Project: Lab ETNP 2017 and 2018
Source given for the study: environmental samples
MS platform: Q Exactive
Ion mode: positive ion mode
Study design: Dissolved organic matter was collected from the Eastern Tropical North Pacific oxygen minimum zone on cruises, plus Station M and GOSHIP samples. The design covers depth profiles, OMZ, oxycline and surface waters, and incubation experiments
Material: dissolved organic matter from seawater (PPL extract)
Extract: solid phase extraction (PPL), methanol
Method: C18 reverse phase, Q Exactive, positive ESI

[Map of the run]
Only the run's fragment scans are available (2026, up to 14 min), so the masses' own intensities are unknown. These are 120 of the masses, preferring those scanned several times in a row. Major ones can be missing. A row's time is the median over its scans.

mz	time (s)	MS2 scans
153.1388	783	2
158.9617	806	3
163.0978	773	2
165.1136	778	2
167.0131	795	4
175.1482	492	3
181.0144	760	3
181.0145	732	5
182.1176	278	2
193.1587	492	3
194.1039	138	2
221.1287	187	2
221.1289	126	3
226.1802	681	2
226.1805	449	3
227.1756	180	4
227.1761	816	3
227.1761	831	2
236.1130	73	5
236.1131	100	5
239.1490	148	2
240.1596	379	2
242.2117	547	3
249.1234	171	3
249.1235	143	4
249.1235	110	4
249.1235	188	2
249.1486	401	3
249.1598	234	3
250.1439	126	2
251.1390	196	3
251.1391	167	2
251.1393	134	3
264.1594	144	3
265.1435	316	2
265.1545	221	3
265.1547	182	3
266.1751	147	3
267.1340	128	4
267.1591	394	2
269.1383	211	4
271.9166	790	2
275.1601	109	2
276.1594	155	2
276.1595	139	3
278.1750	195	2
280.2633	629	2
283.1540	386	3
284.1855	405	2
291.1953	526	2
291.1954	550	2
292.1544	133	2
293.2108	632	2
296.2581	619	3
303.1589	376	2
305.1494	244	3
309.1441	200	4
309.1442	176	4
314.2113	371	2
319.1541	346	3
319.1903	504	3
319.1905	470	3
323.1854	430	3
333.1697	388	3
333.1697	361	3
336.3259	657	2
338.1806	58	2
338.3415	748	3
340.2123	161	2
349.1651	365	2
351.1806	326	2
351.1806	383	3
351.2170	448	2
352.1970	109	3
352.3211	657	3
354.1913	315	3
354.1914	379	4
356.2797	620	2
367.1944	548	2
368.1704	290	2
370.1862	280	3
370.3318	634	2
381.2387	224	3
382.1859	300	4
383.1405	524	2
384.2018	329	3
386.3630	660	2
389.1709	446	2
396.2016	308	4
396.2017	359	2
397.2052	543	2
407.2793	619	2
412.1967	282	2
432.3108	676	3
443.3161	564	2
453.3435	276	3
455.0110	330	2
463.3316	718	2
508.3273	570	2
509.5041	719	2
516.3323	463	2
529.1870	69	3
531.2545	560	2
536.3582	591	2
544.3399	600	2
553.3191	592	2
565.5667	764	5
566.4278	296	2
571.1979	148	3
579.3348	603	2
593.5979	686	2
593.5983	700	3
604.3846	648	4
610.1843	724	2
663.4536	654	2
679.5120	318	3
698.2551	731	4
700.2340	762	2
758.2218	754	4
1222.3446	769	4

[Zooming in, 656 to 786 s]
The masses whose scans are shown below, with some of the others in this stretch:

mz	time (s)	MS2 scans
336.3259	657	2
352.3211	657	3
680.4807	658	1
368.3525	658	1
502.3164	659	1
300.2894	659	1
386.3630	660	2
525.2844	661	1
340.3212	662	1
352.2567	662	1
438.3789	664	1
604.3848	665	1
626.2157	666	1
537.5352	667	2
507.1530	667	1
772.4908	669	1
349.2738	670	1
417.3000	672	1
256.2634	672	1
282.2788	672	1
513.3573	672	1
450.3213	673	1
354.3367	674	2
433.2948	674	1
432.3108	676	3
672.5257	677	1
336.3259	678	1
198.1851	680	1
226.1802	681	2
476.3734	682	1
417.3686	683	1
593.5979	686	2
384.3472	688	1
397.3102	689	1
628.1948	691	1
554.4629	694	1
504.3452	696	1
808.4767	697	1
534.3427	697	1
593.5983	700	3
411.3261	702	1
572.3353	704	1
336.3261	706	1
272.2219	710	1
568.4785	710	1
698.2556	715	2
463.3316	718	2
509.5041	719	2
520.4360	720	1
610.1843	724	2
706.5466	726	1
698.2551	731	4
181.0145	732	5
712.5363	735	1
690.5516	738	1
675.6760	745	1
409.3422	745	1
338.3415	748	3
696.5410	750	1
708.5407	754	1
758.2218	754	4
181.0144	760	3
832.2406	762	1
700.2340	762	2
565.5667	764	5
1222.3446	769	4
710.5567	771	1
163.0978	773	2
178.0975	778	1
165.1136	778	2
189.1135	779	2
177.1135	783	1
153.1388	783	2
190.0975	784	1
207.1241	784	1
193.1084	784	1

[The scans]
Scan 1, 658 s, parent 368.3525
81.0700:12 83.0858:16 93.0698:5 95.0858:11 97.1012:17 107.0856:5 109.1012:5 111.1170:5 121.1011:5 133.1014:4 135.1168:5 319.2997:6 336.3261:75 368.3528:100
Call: Ion formula C23H46NO2+; adduct and structure open. Confidence 0.99.

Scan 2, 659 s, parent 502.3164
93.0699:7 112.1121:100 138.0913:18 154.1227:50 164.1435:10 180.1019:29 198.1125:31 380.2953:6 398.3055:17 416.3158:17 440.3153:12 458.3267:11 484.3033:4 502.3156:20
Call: Ion formula C29H44NO6+; adduct and structure open. Confidence 0.97.

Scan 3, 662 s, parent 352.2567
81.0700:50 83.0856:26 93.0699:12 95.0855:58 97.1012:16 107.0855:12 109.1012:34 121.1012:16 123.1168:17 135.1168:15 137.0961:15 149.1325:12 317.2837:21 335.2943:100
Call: By mass alone: 123.1168 C9H15+, 109.1012 C8H13+, 95.0855 C7H11+, 83.0856 C6H11+, 81.0700 C6H9+.

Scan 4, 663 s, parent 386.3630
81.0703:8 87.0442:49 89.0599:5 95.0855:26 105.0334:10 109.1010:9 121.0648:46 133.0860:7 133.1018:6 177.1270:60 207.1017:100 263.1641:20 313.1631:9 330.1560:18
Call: Best ion formula, uncertain: C23H48NO3+. Confidence 0.65.

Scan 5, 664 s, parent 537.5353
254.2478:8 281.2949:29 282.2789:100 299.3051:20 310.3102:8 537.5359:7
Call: Tentatively N-[2-(hexadecanoylamino)ethyl]hexadecanamide, CCCCCCCCCCCCCCCC(=O)NCCNC(=O)CCCCCCCCCCCCCCC or a related isomer (C34H68N2O2, [M+H]+). Confidence 0.57.

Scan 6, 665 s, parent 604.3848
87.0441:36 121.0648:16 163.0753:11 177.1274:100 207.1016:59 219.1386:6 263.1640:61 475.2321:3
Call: [M+NH4]+ of C34H50O8, probably Cc1cc(CCC(=O)OCCOCCOCCOC(=O)CCc2cc(C)c(O)c(C(C)(C)C)c2)cc(C(C)(C)C)c1O. Confidence 0.85. Class: Benzene and substituted derivatives.
Structure candidates for C34H50O8 [M+NH4]+, most likely first: Cc1cc(CCC(=O)OCCOCCOCCOC(=O)CCc2cc(C)c(O)c(C(C)(C)C)c2)cc(C(C)(C)C)c1O (0.85); none of these (0.15)

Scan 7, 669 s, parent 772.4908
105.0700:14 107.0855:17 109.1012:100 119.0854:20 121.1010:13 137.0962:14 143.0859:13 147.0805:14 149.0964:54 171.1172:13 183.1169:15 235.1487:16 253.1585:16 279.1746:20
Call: By mass alone: 149.0964 C10H13O+, 119.0854 C9H11+, 109.1012 C8H13+, 107.0855 C8H11+, 105.0700 C8H9+.

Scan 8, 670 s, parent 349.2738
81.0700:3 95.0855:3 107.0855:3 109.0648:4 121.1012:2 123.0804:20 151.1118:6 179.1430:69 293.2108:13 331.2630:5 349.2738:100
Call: Ion formula C22H37O3+; adduct and structure open. Confidence 1.00.

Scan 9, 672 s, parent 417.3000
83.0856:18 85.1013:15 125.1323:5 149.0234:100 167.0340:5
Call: Ion C26H41O4+, likely [M+H]+ of C26H40O4; structure open. Confidence 0.78.
Structure candidates for C26H40O4 [M+H]+, most likely first: CCCCCC=CCCOC(=O)c1ccccc1C(=O)OCCCCCCCCC (in silico) (0.13); none of these (0.87)

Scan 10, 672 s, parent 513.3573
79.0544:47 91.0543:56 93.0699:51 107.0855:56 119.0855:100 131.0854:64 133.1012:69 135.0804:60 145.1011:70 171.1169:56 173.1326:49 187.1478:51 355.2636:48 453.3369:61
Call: Ion formula C32H49O5+; adduct and structure open. Confidence 1.00.

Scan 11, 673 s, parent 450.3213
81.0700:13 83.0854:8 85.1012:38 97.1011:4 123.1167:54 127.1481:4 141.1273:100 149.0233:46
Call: Ion formula C26H44NO5+; adduct and structure open. Confidence 0.97.

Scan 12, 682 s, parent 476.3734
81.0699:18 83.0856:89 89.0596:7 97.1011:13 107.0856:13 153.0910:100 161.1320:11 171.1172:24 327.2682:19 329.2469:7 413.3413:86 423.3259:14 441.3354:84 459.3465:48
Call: Ion formula C29H50NO4+; adduct and structure open. Confidence 1.00.

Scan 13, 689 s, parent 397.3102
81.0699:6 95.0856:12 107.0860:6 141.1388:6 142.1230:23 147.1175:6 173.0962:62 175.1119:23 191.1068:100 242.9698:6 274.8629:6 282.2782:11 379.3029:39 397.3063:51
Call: By mass alone: 142.1230 C8H16NO+, 141.1388 C8H17N2+, 107.0860 C8H11+, 95.0856 C7H11+, 81.0699 C6H9+.

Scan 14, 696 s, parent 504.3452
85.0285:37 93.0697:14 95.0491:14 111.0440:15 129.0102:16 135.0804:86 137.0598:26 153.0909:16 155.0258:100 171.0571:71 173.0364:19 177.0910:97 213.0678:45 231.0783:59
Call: By mass alone: 137.0598 C8H9O2+, 135.0804 C9H11O+, 111.0440 C6H7O2+, 93.0697 C7H9+, 85.0285 C4H5O2+. Tentative formulas, best first: C26H51NO6P+ 0.72. Top candidate: [M+H]+ of C26H50NO6P.

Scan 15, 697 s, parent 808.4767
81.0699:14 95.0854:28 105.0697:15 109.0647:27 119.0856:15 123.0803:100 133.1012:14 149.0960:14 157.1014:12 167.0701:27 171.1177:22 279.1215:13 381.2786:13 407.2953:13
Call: By mass alone: 123.0803 C8H11O+, 119.0856 C9H11+, 109.0647 C7H9O+, 105.0697 C8H9+, 95.0854 C7H11+.

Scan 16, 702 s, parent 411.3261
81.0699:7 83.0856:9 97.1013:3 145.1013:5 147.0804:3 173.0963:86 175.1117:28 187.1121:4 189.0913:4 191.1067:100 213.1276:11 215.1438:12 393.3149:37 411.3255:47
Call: Ion formula C28H43O2+; adduct and structure open. Confidence 1.00. Class: Steroids and steroid derivatives.

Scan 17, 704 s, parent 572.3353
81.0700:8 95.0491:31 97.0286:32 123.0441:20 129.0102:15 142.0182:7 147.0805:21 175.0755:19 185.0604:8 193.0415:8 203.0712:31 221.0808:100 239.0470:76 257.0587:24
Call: By mass alone: 123.0441 C7H7O2+, 97.0286 C5H5O2+, 95.0491 C6H7O+, 81.0700 C6H9+.

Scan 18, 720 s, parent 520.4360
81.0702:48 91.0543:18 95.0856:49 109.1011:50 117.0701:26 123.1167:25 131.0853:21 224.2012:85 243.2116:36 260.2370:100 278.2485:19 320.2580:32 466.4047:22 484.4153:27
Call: Mass differences fit 2 H2O to 484.4153, 3 H2O to 466.4047. Likely the lipid Cer 32:4;O3 (C32H57NO4, [M+H]+). Confidence 0.82.

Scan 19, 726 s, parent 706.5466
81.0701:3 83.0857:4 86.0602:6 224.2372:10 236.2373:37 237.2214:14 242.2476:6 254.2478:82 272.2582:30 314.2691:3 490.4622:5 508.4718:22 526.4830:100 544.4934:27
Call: Ion C38H76NO10+, likely [M+H]+ of C38H75NO10; structure open. Confidence 0.99.

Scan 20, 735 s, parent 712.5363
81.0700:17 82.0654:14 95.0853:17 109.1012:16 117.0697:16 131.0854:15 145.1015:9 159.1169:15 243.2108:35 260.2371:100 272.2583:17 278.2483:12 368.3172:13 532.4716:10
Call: Tentatively the lipid HexCer 34:3;O3 (C40H73NO9, [M+H]+). Confidence 0.60.

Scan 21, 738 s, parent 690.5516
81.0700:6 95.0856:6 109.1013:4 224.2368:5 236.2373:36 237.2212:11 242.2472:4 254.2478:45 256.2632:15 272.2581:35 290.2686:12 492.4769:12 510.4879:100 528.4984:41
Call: Ion C38H76NO9+, likely [M+H]+ of C38H75NO9; structure open. Confidence 0.99. Class: Fatty Acyls.

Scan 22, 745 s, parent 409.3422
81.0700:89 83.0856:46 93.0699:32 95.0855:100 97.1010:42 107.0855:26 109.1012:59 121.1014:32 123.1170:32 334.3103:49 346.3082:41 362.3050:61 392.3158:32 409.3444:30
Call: Ion formula C24H45N2O3+; adduct and structure open. Confidence 0.99.

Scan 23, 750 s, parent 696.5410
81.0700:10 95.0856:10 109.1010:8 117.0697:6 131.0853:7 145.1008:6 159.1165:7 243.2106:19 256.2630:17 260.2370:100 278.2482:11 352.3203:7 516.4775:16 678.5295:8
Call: Mass differences fit C6H12O6 to 516.4775. Tentatively the lipid HexCer 34:3;O2 (C40H73NO8, [M+H]+). Confidence 0.66.

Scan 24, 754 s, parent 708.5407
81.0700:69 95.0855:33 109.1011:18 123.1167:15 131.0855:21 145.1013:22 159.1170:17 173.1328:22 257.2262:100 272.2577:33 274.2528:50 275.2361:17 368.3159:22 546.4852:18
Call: Ion C41H74NO8+, likely [M+H-H2O]+ of C41H75NO9; structure open. Confidence 0.90.

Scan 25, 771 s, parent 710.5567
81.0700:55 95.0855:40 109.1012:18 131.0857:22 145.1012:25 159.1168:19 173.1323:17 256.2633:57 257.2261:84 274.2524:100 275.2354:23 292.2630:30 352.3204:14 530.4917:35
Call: Mass differences fit C6H12O6 to 530.4917. Likely the lipid HexCer 35:3;O2 (C41H75NO8, [M+H]+). Confidence 0.87.

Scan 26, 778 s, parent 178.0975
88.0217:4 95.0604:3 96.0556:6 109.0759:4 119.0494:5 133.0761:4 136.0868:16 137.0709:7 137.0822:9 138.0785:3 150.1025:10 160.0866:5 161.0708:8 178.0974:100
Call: Ion formula C9H12N3O+; adduct and structure open. Confidence 0.99.

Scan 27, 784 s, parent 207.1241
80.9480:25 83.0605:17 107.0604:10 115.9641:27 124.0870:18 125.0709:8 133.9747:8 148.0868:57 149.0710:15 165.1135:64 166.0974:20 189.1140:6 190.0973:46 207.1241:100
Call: Ion formula C10H15N4O+; adduct and structure open. Confidence 1.00.

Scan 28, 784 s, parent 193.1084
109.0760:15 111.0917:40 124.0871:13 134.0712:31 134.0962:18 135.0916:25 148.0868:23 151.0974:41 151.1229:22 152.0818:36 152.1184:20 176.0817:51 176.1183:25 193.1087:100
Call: Best ion formula, uncertain: C9H13N4O+. Confidence 0.82.

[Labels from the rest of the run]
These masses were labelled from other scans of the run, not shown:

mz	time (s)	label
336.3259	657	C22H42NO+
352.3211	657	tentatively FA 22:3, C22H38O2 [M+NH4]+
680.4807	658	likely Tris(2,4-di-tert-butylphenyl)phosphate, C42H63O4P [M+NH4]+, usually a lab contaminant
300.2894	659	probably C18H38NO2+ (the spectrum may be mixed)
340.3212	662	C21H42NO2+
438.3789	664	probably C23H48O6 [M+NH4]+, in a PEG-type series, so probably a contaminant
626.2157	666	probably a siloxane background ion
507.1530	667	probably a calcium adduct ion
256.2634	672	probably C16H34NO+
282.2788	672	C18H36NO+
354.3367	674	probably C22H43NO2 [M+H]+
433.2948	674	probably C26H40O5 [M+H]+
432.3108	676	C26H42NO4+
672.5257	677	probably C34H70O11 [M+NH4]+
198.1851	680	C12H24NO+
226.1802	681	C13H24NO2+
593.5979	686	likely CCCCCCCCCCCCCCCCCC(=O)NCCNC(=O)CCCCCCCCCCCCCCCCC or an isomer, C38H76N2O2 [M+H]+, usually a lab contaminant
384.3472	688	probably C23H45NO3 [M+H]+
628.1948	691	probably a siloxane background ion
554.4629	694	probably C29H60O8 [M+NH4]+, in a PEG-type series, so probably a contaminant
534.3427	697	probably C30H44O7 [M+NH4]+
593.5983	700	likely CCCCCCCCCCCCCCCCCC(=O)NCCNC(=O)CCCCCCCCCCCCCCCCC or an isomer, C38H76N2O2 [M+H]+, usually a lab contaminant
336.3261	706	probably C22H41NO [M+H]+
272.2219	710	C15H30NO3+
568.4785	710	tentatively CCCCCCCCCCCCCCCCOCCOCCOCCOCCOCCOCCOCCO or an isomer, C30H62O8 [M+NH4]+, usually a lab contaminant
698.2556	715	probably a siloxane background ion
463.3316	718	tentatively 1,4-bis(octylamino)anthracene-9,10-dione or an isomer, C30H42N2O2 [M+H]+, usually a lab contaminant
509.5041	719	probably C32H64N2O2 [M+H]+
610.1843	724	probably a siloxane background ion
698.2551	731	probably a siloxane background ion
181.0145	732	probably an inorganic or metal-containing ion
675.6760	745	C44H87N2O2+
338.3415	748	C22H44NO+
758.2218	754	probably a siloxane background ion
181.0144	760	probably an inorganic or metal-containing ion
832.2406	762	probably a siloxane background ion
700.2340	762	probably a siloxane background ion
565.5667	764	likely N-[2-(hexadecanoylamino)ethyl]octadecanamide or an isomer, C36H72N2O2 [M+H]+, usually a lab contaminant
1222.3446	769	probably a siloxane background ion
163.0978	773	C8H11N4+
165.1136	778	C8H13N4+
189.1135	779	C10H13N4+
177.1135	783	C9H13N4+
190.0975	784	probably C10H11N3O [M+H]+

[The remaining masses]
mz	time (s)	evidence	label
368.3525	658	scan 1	C23H46NO2+
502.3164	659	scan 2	C29H44NO6+
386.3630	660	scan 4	tentatively C23H48NO3+
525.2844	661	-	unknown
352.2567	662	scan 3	unknown
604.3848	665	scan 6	likely Cc1cc(CCC(=O)OCCOCCOCCOC(=O)CCc2cc(C)c(O)c(C(C)(C)C)c2)cc(C(C)(C)C)c1O, C34H50O8 [M+NH4]+, usually a lab contaminant
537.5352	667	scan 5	tentatively N-[2-(hexadecanoylamino)ethyl]hexadecanamide or an isomer, C34H68N2O2 [M+H]+, usually a lab contaminant
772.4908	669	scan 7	unknown
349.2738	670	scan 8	C22H37O3+
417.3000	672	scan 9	probably C26H40O4 [M+H]+
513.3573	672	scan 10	C32H49O5+
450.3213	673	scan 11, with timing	probably [M+NH4]+ of the molecule that gives 433.2948 (C26H40O5)
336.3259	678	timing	probably [M+H-H2O]+ of the molecule that gives 354.3367 (C22H43NO2)
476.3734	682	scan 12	C29H50NO4+
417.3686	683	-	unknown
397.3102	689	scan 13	unknown
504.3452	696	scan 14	unknown
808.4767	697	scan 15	unknown
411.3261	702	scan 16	C28H43O2+
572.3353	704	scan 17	unknown
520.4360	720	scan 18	likely Cer 32:4;O3, C32H57NO4 [M+H]+
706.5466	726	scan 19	probably C38H75NO10 [M+H]+
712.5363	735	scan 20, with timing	tentatively HexCer 34:3;O3, C40H73NO9 [M+H]+, though it may just be [M+Na]+ of the molecule that gives 690.5516 (C38H75NO9)
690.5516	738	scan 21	probably C38H75NO9 [M+H]+
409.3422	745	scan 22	C24H45N2O3+
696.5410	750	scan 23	tentatively HexCer 34:3;O2, C40H73NO8 [M+H]+
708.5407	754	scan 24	probably C41H75NO9 [M+H-H2O]+
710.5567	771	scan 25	likely HexCer 35:3;O2, C41H75NO8 [M+H]+
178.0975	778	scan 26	C9H12N3O+
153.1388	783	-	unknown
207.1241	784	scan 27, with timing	probably [M+NH4]+ of the molecule that gives 190.0975 (C10H11N3O)
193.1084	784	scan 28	tentatively C9H13N4O+

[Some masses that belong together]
- At 674 s, 2 masses probably come from one molecule, C22H43NO2: 354.3367 [M+H]+ and 336.3259 [M+H-H2O]+.
- At 674 s, 2 masses probably come from one molecule, C26H40O5: 433.2948 [M+H]+ and 450.3213 [M+NH4]+.
- At 784 s, 2 masses probably come from one molecule, C10H11N3O: 190.0975 [M+H]+ and 207.1241 [M+NH4]+.